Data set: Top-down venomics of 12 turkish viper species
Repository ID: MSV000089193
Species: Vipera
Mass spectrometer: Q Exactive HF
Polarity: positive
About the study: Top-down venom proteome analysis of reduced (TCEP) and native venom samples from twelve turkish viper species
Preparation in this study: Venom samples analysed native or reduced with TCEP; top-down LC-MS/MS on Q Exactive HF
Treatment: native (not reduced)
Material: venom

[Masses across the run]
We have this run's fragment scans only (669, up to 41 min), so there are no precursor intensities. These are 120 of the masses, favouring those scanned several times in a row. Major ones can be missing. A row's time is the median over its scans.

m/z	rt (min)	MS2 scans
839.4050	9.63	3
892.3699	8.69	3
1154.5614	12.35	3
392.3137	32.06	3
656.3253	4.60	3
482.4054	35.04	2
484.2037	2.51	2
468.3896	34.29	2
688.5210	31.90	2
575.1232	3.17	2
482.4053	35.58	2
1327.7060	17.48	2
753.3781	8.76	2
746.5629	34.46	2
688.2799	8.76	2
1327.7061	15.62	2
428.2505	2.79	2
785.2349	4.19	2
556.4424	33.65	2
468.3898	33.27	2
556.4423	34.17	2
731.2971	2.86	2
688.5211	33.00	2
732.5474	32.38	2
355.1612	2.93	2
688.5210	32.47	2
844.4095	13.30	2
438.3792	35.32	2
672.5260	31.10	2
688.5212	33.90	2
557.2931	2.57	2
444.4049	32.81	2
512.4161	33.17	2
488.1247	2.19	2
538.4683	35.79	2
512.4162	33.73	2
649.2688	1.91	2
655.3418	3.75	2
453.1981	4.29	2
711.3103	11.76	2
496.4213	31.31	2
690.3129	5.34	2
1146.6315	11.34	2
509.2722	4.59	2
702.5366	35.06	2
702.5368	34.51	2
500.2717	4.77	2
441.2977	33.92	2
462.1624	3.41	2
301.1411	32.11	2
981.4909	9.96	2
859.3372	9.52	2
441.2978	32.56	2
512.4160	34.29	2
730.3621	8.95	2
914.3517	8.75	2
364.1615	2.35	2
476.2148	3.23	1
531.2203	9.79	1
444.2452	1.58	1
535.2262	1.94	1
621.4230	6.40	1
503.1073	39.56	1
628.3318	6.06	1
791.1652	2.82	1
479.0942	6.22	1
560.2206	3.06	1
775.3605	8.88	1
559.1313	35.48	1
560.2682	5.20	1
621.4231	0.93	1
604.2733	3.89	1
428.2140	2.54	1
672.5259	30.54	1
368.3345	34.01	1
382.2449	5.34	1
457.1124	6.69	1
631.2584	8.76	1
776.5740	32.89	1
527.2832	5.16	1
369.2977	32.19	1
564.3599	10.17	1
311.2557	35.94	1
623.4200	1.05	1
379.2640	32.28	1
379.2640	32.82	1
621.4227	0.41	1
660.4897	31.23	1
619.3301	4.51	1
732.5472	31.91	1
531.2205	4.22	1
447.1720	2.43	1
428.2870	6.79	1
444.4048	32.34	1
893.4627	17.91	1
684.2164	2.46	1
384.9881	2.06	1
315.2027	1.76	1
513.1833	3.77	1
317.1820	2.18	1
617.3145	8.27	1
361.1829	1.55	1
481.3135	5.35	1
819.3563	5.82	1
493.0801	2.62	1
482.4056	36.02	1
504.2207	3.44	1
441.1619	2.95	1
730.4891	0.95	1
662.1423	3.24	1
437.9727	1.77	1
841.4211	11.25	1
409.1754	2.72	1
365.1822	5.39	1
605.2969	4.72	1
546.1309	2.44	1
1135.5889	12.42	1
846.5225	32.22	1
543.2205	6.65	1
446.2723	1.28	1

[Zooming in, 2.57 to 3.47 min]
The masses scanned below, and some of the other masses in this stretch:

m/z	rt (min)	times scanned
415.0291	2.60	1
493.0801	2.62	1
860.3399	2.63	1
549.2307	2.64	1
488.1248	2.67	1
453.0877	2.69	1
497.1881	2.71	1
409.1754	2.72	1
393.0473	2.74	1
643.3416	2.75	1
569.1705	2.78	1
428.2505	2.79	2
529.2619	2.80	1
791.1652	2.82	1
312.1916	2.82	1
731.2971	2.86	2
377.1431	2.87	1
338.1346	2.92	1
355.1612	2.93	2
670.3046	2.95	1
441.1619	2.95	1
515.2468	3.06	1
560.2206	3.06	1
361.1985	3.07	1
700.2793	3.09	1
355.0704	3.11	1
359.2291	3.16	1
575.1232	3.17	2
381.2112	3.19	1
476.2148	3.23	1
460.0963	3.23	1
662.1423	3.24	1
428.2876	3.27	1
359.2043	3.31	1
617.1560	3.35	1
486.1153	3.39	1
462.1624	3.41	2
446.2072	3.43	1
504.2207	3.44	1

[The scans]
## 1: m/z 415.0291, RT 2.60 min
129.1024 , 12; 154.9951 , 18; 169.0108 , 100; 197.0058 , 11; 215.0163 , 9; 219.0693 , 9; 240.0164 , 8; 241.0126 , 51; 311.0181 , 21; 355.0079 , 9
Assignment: Small ions: 129.1024 C6H13N2O+.

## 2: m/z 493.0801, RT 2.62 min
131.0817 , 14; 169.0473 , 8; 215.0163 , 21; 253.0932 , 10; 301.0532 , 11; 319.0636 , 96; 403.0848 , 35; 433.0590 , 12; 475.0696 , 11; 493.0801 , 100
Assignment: Likely formula C16H22O16 ([M+Na]+, ion C16H22NaO16+).
Peaks: 169.0473 = C6H10NaO4+; 215.0163 = C6H8NaO7+; 253.0932 = C9H17O8+; 301.0532 = C10H14NaO9+; 319.0636 = C10H16NaO10+; 403.0848 = C14H20NaO12+ loss of C2H2O4; 433.0590 = C14H18NaO14+ loss of C2H4O2; 475.0696 = C16H20NaO15+ loss of H2O; 493.0801 = C16H22NaO16+ precursor
Structure candidates for C16H22O16 [M+Na]+, most likely first: O=C(O)CC(O)(CC(=O)OCC(O)C(O)COC(=O)CC(O)(CC(=O)O)C(=O)O)C(=O)O (in silico): 0.18; O=C(O)CC(O)(CC(=O)OCC(O)C(CO)OC(=O)CC(O)(CC(=O)O)C(=O)O)C(=O)O (in silico): 0.03; none of these: 0.79

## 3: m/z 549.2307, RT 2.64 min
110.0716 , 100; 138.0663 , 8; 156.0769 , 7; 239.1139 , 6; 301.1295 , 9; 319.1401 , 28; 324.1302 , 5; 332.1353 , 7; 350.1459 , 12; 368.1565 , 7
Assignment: Likely formula C24H32N6O9 ([M+H]+, ion C24H33N6O9+). Class: Polypeptides.
Peaks: 110.0716 = C5H8N3+; 138.0663 = C6H8N3O+; 156.0769 = C6H10N3O2+; 368.1565 = C15H22N5O6+
Structure candidates for C24H32N6O9 [M+H]+, most likely first: CC(O)C(NC(=O)C(N)CCC(=O)O)C(=O)NC(Cc1cnc[nH]1)C(=O)NC(Cc1ccc(O)cc1)C(=O)O (in silico): 0.21; none of these: 0.79

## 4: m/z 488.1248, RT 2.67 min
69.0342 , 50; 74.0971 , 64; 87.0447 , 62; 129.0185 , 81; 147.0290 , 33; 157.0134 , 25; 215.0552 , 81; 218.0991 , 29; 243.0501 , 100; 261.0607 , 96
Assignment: Elutes with scan 2, and the two masses fit one molecule, C16H22O16, as [M+Na]+ there and [M+NH4]+ here. The ion is then C16H26NO16+.
Peaks: 69.0342 = C4H5O+; 87.0447 = C4H7O2+; 129.0185 = C5H5O4+; 147.0290 = C5H7O5+; 157.0134 = C6H5O5+; 215.0552 = C9H11O6+; 243.0501 = C10H11O7+; 261.0607 = C10H13O8+

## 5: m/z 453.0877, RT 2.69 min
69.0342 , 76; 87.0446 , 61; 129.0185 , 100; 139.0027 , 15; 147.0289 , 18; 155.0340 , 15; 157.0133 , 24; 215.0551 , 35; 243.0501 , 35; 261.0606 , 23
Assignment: Likely formula C16H20O15 ([M+H]+, ion C16H21O15+).
Peaks: 69.0342 = C4H5O+; 87.0446 = C4H7O2+; 129.0185 = C5H5O4+; 147.0289 = C5H7O5+; 155.0340 = C7H7O4+; 157.0133 = C6H5O5+; 215.0551 = C9H11O6+; 243.0501 = C10H11O7+; 261.0606 = C10H13O8+

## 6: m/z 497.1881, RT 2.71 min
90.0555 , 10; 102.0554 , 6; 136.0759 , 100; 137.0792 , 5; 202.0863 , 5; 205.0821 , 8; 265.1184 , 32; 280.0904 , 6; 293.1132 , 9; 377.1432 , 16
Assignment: Best ion formula, uncertain: C21H29N4O10+. Class: Polypeptides.
Peaks: 90.0555 = C3H8NO2+; 102.0554 = C4H8NO2+; 136.0759 = C8H10NO+; 202.0863 = C12H12NO2+; 205.0821 = C7H13N2O5+; 265.1184 = C13H17N2O4+; 293.1132 = C14H17N2O5+; 377.1432 = C14H23N3O9+•

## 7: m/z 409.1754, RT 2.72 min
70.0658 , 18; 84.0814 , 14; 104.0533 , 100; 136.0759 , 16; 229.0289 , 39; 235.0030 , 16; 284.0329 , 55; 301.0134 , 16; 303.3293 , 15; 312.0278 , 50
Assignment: Small ions: 136.0759 C8H10NO+, 84.0814 C5H10N+, 70.0658 C4H8N+.

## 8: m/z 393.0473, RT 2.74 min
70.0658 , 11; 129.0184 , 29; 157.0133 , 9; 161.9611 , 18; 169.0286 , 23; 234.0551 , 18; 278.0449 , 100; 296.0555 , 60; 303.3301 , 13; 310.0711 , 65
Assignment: Likely inorganic or metal-containing ion. A better scan would help confirm this.

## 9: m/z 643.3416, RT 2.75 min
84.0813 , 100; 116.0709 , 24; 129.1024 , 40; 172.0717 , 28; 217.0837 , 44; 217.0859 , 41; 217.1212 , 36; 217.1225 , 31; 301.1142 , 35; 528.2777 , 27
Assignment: Small ions: 172.0717 C6H10N3O3+, 129.1024 C6H13N2O+, 116.0709 C5H10NO2+, 84.0813 C5H10N+.

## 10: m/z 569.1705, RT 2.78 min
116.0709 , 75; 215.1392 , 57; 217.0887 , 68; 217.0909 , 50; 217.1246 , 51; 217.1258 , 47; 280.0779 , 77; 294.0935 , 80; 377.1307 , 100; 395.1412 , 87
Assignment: Small ions: 116.0709 C5H10NO2+.

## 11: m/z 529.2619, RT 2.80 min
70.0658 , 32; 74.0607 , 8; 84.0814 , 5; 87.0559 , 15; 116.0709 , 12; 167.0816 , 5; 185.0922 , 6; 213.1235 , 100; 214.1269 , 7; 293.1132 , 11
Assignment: Best ion formula, uncertain: C22H37N6O9+. This spectrum alone may not be enough to confirm it.
Peaks: 70.0658 = C4H8N+; 74.0607 = C3H8NO+; 84.0814 = C5H10N+; 87.0559 = C3H7N2O+; 116.0709 = C5H10NO2+; 167.0816 = C8H11N2O2+; 185.0922 = C8H13N2O3+; 213.1235 = C10H17N2O3+; 293.1132 = C14H17N2O5+

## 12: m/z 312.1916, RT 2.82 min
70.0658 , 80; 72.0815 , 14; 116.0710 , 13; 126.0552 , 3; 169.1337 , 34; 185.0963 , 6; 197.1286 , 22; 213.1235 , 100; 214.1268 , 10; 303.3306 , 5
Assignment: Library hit: Val-pro-pro; C15H25N3O4; [M+H]+; CC(C)C(N)C(=O)N1CCCC1C(=O)N1CCCC1C(=O)O.
Peaks: 70.0658 = C4H8N+ pyrrolinium (proline/pyrrolidine immonium); 72.0815 = C4H10N+ valine immonium; 116.0710 = C5H10NO2+ from *N1CCCC1C(=O)O; 169.1337 = C9H17N2O+ from *C1CCCN1C(=O)C(N)C(C)C; 197.1286 = C10H17N2O2+ from *C(=O)C1CCCN1C(=O)C(N)C(C)C; 213.1235 = C10H17N2O3+ from *N1CCCC1C(=O)N1CCCC1C(=O)O

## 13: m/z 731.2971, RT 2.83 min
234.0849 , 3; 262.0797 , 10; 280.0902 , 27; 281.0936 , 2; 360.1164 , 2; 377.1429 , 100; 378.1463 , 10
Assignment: Likely formula C15H22N4O6 ([2M+Na]+, ion C30H44N8NaO12+). Another ion of the same compound would help confirm this.

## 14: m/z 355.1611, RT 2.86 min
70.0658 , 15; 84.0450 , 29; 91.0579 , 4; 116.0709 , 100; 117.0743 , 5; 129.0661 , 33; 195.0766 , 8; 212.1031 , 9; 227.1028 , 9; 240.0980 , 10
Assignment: Elutes with scan 13, and together they fit one molecule, C15H22N4O6, as [2M+Na]+ there and [M+H]+ here. So this ion is probably C15H23N4O6+.
Peaks: 70.0658 = C4H8N+; 84.0450 = C4H6NO+; 116.0709 = C5H10NO2+; 129.0661 = C5H9N2O2+; 195.0766 = C9H11N2O3+; 212.1031 = C9H14N3O3+; 227.1028 = C10H15N2O4+; 240.0980 = C10H14N3O4+
Structure candidates for C15H22N4O6 [M+H]+, most likely first: NC(=O)CCC(NC(=O)C1CCC(=O)N1)C(=O)N1CCCC1C(=O)O (in silico): 0.22; none of these: 0.78

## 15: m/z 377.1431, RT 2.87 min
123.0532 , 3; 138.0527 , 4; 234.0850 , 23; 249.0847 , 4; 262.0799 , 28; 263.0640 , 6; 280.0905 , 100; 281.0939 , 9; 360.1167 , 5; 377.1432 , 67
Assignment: Elutes with scan 13, and together they fit one molecule, C15H22N4O6, as [2M+Na]+ there and [M+Na]+ here. That would make the ion C15H22N4NaO6+.
Peaks: 234.0850 = C9H13N3NaO3+; 249.0847 = C10H14N2NaO4+; 262.0799 = C10H13N3NaO4+; 263.0640 = C10H12N2NaO5+; 280.0905 = C10H15N3NaO5+ loss of C5H7NO; 360.1167 = C15H19N3NaO6+ loss of NH3; 377.1432 = C15H22N4NaO6+ precursor
Structure candidates for C15H22N4O6 [M+Na]+, most likely first: NC(=O)CCC(NC(=O)C1CCC(=O)N1)C(=O)N1CCCC1C(=O)O (in silico): 0.19; none of these: 0.81

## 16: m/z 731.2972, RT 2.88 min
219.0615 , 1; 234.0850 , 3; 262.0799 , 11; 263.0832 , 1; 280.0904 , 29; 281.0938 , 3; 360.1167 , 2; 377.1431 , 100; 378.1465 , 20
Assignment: Likely formula C15H22N4O6 ([2M+Na]+, ion C30H44N8NaO12+). Another ion of the same compound would help confirm this.
Peaks: 262.0799 = C10H13N3NaO4+; 280.0904 = C10H15N3NaO5+

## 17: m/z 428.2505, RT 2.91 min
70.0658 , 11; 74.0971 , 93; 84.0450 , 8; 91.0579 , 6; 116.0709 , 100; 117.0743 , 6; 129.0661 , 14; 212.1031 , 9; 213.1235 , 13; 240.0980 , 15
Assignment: Best ion formula, uncertain: C19H34N5O6+.
Peaks: 70.0658 = C4H8N+; 74.0971 = C4H12N+; 84.0450 = C4H6NO+; 116.0709 = C5H10NO2+; 129.0661 = C5H9N2O2+; 212.1031 = C9H14N3O3+; 213.1235 = C10H17N2O3+; 240.0980 = C10H14N3O4+

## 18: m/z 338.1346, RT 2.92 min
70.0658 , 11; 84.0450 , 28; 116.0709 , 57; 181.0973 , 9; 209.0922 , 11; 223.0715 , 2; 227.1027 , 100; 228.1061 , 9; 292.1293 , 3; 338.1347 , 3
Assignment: Comes out with scan 13, and the two masses fit one molecule, C15H22N4O6, as [2M+Na]+ there and [M+H-NH3]+ here. So this ion is probably C15H20N3O6+.
Peaks: 70.0658 = C4H8N+; 84.0450 = C4H6NO+; 116.0709 = C5H10NO2+; 181.0973 = C9H13N2O2+; 209.0922 = C10H13N2O3+; 227.1027 = C10H15N2O4+; 338.1347 = C15H20N3O6+ precursor

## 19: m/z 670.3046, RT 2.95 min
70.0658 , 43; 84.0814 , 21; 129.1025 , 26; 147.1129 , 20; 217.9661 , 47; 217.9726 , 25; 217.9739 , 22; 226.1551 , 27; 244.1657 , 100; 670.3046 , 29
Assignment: Small ions: 147.1129 C6H15N2O2+, 129.1025 C6H13N2O+, 84.0814 C5H10N+, 70.0658 C4H8N+.

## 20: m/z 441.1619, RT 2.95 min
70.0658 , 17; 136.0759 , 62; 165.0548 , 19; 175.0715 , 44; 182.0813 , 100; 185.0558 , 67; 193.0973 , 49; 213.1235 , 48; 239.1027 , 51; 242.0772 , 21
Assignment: Likely formula C18H24N4O9 ([M+H]+, ion C18H25N4O9+). Class: Polypeptides.
Peaks: 70.0658 = C4H8N+; 136.0759 = C8H10NO+; 165.0548 = C9H9O3+; 175.0715 = C6H11N2O4+; 182.0813 = C9H12NO3+; 185.0558 = C7H9N2O4+; 193.0973 = C10H13N2O2+; 213.1235 = C10H17N2O3+; 239.1027 = C11H15N2O4+; 242.0772 = C9H12N3O5+

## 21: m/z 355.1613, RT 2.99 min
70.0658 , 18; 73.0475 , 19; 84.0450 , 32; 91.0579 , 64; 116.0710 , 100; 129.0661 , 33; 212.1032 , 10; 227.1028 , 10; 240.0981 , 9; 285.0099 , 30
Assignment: Comes out with scan 13, and the two masses fit one molecule, C15H22N4O6, as [2M+Na]+ there and [M+H]+ here. So this ion is probably C15H23N4O6+.
Peaks: 70.0658 = C4H8N+; 84.0450 = C4H6NO+; 116.0710 = C5H10NO2+; 129.0661 = C5H9N2O2+; 212.1032 = C9H14N3O3+; 227.1028 = C10H15N2O4+; 240.0981 = C10H14N3O4+
Structure candidates for C15H22N4O6 [M+H]+, most likely first: NC(=O)CCC(NC(=O)C1CCC(=O)N1)C(=O)N1CCCC1C(=O)O (in silico): 0.11; none of these: 0.89

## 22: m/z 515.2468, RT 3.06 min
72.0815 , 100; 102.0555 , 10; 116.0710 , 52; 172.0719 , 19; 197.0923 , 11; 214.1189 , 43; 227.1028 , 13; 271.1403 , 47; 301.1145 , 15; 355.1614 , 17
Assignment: Small ions: 172.0719 C6H10N3O3+, 116.0710 C5H10NO2+, 102.0555 C4H8NO2+.

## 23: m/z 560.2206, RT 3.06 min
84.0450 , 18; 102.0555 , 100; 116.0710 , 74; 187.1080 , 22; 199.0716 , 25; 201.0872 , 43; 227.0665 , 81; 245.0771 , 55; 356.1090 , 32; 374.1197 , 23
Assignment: Small ions: 116.0710 C5H10NO2+, 102.0555 C4H8NO2+, 84.0450 C4H6NO+.

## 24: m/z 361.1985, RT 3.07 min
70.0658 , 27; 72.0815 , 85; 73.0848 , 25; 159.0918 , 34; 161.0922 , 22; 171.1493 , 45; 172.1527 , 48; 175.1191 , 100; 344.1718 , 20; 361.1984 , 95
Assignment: Likely formula C17H24N6O3 ([M+H]+, ion C17H25N6O3+).
Peaks: 70.0658 = C4H8N+; 72.0815 = C4H10N+; 159.0918 = C10H11N2+; 161.0922 = C6H13N2O3+; 171.1493 = C9H19N2O+; 175.1191 = C6H15N4O2+; 344.1718 = C17H22N5O3+ loss of NH3; 361.1984 = C17H25N6O3+ precursor
Structure candidates for C17H24N6O3 [M+H]+, most likely first: tryptophylarginine, NC(N)=NCCCC(NC(=O)C(N)Cc1c[nH]c2ccccc12)C(=O)O: 0.48; N=C(N)NCCCC(N)C(=O)NC(Cc1c[nH]c2ccccc12)C(=O)O: 0.08; none of these: 0.44

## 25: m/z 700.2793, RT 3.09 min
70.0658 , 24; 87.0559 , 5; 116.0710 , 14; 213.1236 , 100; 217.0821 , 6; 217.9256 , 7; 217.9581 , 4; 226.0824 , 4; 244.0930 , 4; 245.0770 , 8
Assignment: The ion is C28H42N7O14+. Class: Polypeptides.
Peaks: 70.0658 = C4H8N+; 87.0559 = C3H7N2O+; 116.0710 = C5H10NO2+; 213.1236 = C10H17N2O3+; 217.0821 = C8H13N2O5+; 226.0824 = C9H12N3O4+; 244.0930 = C9H14N3O5+; 245.0770 = C9H13N2O6+

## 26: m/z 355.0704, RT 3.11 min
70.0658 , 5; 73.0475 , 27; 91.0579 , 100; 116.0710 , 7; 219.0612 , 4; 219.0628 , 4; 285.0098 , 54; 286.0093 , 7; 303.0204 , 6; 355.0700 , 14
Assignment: Likely siloxane background ion.

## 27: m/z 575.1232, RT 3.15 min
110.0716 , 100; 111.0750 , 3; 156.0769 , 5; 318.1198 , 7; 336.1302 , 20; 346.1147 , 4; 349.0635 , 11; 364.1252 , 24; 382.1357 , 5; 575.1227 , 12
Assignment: Small ions: 110.0716 C5H8N3+. Formula candidates: C17H28N4O16P+, score 0.10.

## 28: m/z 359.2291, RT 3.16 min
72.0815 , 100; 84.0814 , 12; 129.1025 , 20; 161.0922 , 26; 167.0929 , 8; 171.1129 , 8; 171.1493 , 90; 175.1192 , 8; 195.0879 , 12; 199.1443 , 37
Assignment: [M+H]+ of C16H30N4O5; a weak lead is CC(NC(=O)C(C)NC(=O)C(NC(=O)C(N)C(C)C)C(C)C)C(=O)O or something close to it.
Peaks: 72.0815 = C4H10N+; 84.0814 = C5H10N+; 129.1025 = C6H13N2O+; 161.0922 = C6H13N2O3+; 167.0929 = C7H11N4O+; 171.1129 = C8H15N2O2+; 171.1493 = C9H19N2O+; 175.1192 = C6H15N4O2+; 195.0879 = C8H11N4O2+; 199.1443 = C10H19N2O2+

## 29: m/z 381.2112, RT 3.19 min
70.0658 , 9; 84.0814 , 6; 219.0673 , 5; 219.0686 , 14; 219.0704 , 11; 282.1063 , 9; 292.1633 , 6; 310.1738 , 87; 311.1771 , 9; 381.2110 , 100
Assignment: Comes out with scan 28, and together they fit one molecule, C16H30N4O5, as [M+H]+ there and [M+Na]+ here. That would make the ion C16H30N4NaO5+.
Peaks: 70.0658 = C4H8N+; 84.0814 = C5H10N+; 219.0704 = C4H12N4NaO5+; 282.1063 = C10H17N3NaO5+ loss of C6H13N; 292.1633 = C13H23N3NaO3+ loss of C3H7NO2; 310.1738 = C13H25N3NaO4+ loss of C3H5NO; 381.2110 = C16H30N4NaO5+ precursor

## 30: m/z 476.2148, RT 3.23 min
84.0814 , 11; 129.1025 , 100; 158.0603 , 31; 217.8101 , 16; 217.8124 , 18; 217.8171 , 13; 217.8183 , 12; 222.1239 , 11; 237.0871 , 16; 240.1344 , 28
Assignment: Best ion formula, uncertain: C22H30N5O7+.
Peaks: 84.0814 = C5H10N+; 129.1025 = C6H13N2O+; 158.0603 = C10H8NO+; 222.1239 = C11H16N3O2+; 237.0871 = C11H13N2O4+; 240.1344 = C11H18N3O3+
Structure candidates for C22H29N5O7 [M+H]+, most likely first: NCCCCC(NC(=O)C1CCC(=O)N1)C(=O)NC(CC1(O)C(=O)Nc2ccccc21)C(=O)O (in silico): 0.19; none of these: 0.81

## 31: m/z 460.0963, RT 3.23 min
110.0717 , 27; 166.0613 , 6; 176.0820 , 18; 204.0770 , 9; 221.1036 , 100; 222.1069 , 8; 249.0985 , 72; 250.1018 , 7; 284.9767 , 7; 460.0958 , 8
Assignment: Small ions: 110.0717 C5H8N3+. Formula candidates: C16H22N5O7S2+, score 0.09.

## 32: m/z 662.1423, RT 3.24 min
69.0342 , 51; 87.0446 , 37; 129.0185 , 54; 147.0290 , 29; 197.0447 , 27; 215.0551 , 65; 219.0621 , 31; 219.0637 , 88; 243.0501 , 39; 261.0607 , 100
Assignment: Likely formula C22H28O22 ([M+NH4]+, ion C22H32NO22+). Class: Carboxylic acids and derivatives.
Peaks: 69.0342 = C4H5O+; 87.0446 = C4H7O2+; 129.0185 = C5H5O4+; 147.0290 = C5H7O5+; 197.0447 = C9H9O5+; 215.0551 = C9H11O6+; 243.0501 = C10H11O7+; 261.0607 = C10H13O8+
Structure candidates for C22H28O22 [M+NH4]+, most likely first: O=C(O)CC(O)(CC(=O)OCC(O)C(COC(=O)CC(O)(CC(=O)O)C(=O)O)OC(=O)CC(O)(CC(=O)O)C(=O)O)C(=O)O (in silico): 0.12; O=C(O)CC(O)(CC(=O)OCC(OC(=O)CC(O)(CC(=O)O)C(=O)O)C(CO)OC(=O)CC(O)(CC(=O)O)C(=O)O)C(=O)O (in silico): 0.03; none of these: 0.85

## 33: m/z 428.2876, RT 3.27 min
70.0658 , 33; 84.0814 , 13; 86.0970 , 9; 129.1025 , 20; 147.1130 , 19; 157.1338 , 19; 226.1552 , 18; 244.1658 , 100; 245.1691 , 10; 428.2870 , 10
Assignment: Likely formula C20H37N5O5 ([M+H]+, ion C20H38N5O5+). Class: Polypeptides.
Peaks: 70.0658 = C4H8N+; 84.0814 = C5H10N+; 86.0970 = C5H12N+; 129.1025 = C6H13N2O+; 147.1130 = C6H15N2O2+; 157.1338 = C8H17N2O+; 226.1552 = C11H20N3O2+; 244.1658 = C11H22N3O3+; 428.2870 = C20H38N5O5+ precursor
Structure candidates for C20H37N5O5 [M+H]+, most likely first: CC(C)CC(NC(=O)C(C)N)C(=O)N1CCCC1C(=O)NC(CCCCN)C(=O)O (in silico): 0.04; CCC(C)C(NC(=O)C(C)N)C(=O)N1CCCC1C(=O)NC(CCCCN)C(=O)O (in silico): 0.04; CC(C)CC(N)C(=O)NC(C)C(=O)N1CCCC1C(=O)NC(CCCCN)C(=O)O (in silico): 0.03; none of these: 0.89

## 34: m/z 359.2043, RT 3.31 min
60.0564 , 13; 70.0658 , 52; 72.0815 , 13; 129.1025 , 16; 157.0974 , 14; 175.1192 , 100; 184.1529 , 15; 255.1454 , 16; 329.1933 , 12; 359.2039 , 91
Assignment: [M+H]+ of C14H26N6O5; a weak lead is Ser-Pro-Arg, NC(N)=NCCCC(NC(=O)C1CCCN1C(=O)C(N)CO)C(=O)O or something close to it.
Peaks: 70.0658 = C4H8N+; 72.0815 = C4H10N+; 129.1025 = C6H13N2O+; 157.0974 = C7H13N2O2+; 175.1192 = C6H15N4O2+; 255.1454 = C11H19N4O3+; 329.1933 = C13H25N6O4+ loss of CH2O; 359.2039 = C14H27N6O5+ precursor
Structure candidates for C14H26N6O5 [M+H]+, most likely first: Ser-Pro-Arg, NC(N)=NCCCC(NC(=O)C1CCCN1C(=O)C(N)CO)C(=O)O: 0.36; none of these: 0.64

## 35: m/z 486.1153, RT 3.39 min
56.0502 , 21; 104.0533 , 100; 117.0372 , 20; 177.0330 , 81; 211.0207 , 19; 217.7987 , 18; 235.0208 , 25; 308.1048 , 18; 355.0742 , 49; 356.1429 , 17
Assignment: Unassigned.

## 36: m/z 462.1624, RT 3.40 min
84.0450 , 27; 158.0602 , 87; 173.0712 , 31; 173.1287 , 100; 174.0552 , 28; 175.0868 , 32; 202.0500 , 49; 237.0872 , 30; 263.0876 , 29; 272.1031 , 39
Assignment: Small ions: 173.1287 C8H17N2O2+, 84.0450 C4H6NO+. Formula candidates: C20H24N5O8+, score 0.22.

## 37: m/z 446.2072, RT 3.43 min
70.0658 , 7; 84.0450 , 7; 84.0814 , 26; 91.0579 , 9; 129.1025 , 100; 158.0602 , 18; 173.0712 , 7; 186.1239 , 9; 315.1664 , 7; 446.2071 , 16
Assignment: Small ions: 129.1025 C6H13N2O+, 84.0814 C5H10N+, 84.0450 C4H6NO+. Formula candidates: C18H32N5O6S+, score 0.23.

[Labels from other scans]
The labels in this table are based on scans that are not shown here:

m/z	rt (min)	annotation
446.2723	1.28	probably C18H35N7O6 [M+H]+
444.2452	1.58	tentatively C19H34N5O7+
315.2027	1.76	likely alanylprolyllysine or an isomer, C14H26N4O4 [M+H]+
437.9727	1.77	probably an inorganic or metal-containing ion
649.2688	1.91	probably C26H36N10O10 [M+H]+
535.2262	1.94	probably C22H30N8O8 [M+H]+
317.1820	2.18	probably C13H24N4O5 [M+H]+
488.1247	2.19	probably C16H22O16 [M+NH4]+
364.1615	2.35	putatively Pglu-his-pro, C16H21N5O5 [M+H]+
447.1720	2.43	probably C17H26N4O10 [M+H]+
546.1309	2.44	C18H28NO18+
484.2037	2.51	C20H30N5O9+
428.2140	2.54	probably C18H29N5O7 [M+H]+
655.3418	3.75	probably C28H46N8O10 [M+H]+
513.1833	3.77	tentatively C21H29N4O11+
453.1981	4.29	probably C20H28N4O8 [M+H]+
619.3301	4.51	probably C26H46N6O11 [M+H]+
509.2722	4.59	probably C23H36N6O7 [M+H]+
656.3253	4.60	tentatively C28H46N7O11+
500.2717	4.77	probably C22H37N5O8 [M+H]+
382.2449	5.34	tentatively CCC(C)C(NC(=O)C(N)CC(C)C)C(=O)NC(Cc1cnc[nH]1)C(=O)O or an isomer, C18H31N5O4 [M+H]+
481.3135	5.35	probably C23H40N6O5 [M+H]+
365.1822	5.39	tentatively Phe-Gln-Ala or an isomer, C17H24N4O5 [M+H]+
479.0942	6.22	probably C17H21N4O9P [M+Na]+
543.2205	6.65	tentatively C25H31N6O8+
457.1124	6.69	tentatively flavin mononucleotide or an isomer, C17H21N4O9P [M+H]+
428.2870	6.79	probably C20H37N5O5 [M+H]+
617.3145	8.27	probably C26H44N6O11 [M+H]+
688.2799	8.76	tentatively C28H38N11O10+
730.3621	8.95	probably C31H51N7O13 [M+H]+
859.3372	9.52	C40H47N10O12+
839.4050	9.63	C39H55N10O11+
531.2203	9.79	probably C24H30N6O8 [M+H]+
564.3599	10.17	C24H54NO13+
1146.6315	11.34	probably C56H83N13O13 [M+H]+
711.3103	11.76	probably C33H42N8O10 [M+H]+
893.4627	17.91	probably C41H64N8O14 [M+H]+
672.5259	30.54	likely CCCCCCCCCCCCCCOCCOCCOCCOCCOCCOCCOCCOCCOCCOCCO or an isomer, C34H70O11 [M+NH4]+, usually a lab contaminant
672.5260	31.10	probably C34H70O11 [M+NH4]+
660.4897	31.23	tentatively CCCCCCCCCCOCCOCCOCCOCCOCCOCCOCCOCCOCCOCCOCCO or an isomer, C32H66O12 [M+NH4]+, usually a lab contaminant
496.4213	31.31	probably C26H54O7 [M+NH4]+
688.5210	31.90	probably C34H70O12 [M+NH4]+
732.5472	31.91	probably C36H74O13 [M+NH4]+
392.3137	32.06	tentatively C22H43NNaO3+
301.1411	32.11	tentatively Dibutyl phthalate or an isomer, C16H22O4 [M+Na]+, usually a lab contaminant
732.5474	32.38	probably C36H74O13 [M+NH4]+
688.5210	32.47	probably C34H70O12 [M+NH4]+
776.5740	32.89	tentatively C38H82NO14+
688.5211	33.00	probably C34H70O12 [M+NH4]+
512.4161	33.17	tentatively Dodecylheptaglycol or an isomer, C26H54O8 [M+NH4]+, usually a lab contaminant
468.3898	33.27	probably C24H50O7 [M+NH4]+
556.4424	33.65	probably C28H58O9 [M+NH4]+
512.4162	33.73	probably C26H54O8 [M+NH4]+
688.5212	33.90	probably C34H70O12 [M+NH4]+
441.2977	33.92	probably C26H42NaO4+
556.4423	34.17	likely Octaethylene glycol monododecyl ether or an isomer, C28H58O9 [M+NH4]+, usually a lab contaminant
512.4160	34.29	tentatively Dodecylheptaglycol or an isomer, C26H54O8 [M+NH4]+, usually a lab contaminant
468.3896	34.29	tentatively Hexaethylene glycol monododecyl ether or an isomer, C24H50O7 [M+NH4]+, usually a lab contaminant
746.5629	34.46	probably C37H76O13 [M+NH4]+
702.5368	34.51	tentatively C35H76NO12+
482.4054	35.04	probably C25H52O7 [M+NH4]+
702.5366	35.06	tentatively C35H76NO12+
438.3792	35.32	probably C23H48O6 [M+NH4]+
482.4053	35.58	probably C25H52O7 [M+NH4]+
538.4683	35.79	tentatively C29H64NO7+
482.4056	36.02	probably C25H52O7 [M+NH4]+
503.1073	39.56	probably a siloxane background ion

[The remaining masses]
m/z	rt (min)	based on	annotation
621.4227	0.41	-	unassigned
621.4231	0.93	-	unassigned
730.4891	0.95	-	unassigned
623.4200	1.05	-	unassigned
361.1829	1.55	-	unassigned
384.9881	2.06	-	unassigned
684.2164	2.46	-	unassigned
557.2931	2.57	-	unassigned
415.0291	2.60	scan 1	unassigned
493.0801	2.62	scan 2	probably C16H22O16 [M+Na]+
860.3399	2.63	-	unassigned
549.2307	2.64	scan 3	probably C24H32N6O9 [M+H]+
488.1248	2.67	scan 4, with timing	probably [M+NH4]+ of the molecule that gives 493.0801 (C16H22O16)
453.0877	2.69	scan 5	probably C16H20O15 [M+H]+
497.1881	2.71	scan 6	tentatively C21H29N4O10+
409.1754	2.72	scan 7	unassigned
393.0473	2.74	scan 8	probably an inorganic or metal-containing ion
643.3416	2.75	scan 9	unassigned
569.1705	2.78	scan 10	unassigned
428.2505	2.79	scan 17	tentatively C19H34N5O6+
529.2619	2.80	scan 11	tentatively C22H37N6O9+
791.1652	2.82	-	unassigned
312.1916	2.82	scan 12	putatively Val-pro-pro, C15H25N3O4 [M+H]+
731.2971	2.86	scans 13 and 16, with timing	probably [2M+Na]+ of the molecule that gives 355.1612 (C15H22N4O6)
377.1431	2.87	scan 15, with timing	probably [M+Na]+ of the molecule that gives 355.1612 (C15H22N4O6)
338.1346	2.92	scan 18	C15H20N3O6+
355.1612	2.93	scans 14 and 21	probably C15H22N4O6 [M+H]+
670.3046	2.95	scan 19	unassigned
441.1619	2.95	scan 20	probably C18H24N4O9 [M+H]+
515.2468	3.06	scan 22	unassigned
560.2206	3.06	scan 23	unassigned
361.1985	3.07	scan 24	probably C17H24N6O3 [M+H]+
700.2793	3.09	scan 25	C28H42N7O14+
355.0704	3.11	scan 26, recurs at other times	probably a siloxane background ion (perhaps background, or a peak's tail)
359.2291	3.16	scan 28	tentatively CC(NC(=O)C(C)NC(=O)C(NC(=O)C(N)C(C)C)C(C)C)C(=O)O or an isomer, C16H30N4O5 [M+H]+
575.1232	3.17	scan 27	unassigned
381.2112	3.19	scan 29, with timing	probably [M+Na]+ of the molecule that gives 359.2291 (C16H30N4O5)
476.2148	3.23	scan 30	tentatively C22H30N5O7+
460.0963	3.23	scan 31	unassigned
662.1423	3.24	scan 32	probably C22H28O22 [M+NH4]+
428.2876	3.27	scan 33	probably C20H37N5O5 [M+H]+
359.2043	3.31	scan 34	tentatively Ser-Pro-Arg or an isomer, C14H26N6O5 [M+H]+
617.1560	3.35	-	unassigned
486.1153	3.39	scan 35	unassigned
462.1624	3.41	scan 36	unassigned
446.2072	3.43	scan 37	unassigned
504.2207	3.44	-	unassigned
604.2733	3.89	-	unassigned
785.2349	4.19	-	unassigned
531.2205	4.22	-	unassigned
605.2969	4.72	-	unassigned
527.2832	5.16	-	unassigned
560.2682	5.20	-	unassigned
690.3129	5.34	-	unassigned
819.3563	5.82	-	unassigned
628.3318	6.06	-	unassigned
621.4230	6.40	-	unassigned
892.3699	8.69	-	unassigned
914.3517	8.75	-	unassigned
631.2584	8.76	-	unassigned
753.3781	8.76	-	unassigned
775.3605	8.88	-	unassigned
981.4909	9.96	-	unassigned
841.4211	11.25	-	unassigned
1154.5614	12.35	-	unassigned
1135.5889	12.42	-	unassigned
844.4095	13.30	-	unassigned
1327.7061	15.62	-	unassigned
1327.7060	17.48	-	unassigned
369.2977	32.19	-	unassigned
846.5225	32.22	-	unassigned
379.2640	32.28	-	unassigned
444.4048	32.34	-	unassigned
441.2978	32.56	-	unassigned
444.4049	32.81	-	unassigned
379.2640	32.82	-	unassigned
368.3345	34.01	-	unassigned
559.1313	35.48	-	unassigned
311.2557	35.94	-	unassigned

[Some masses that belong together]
- At 2.62 min, 2 masses probably come from one molecule, C16H22O16: 493.0801 [M+Na]+ and 488.1248 [M+NH4]+.
- At 2.93 min, 3 masses probably come from one molecule, C15H22N4O6: 355.1612 [M+H]+, 377.1431 [M+Na]+ and 731.2971 [2M+Na]+.
- At 3.16 min, 2 masses probably come from one molecule, tentatively CC(NC(=O)C(C)NC(=O)C(NC(=O)C(N)C(C)C)C(C)C)C(=O)O or an isomer (C16H30N4O5): 359.2291 [M+H]+ and 381.2112 [M+Na]+.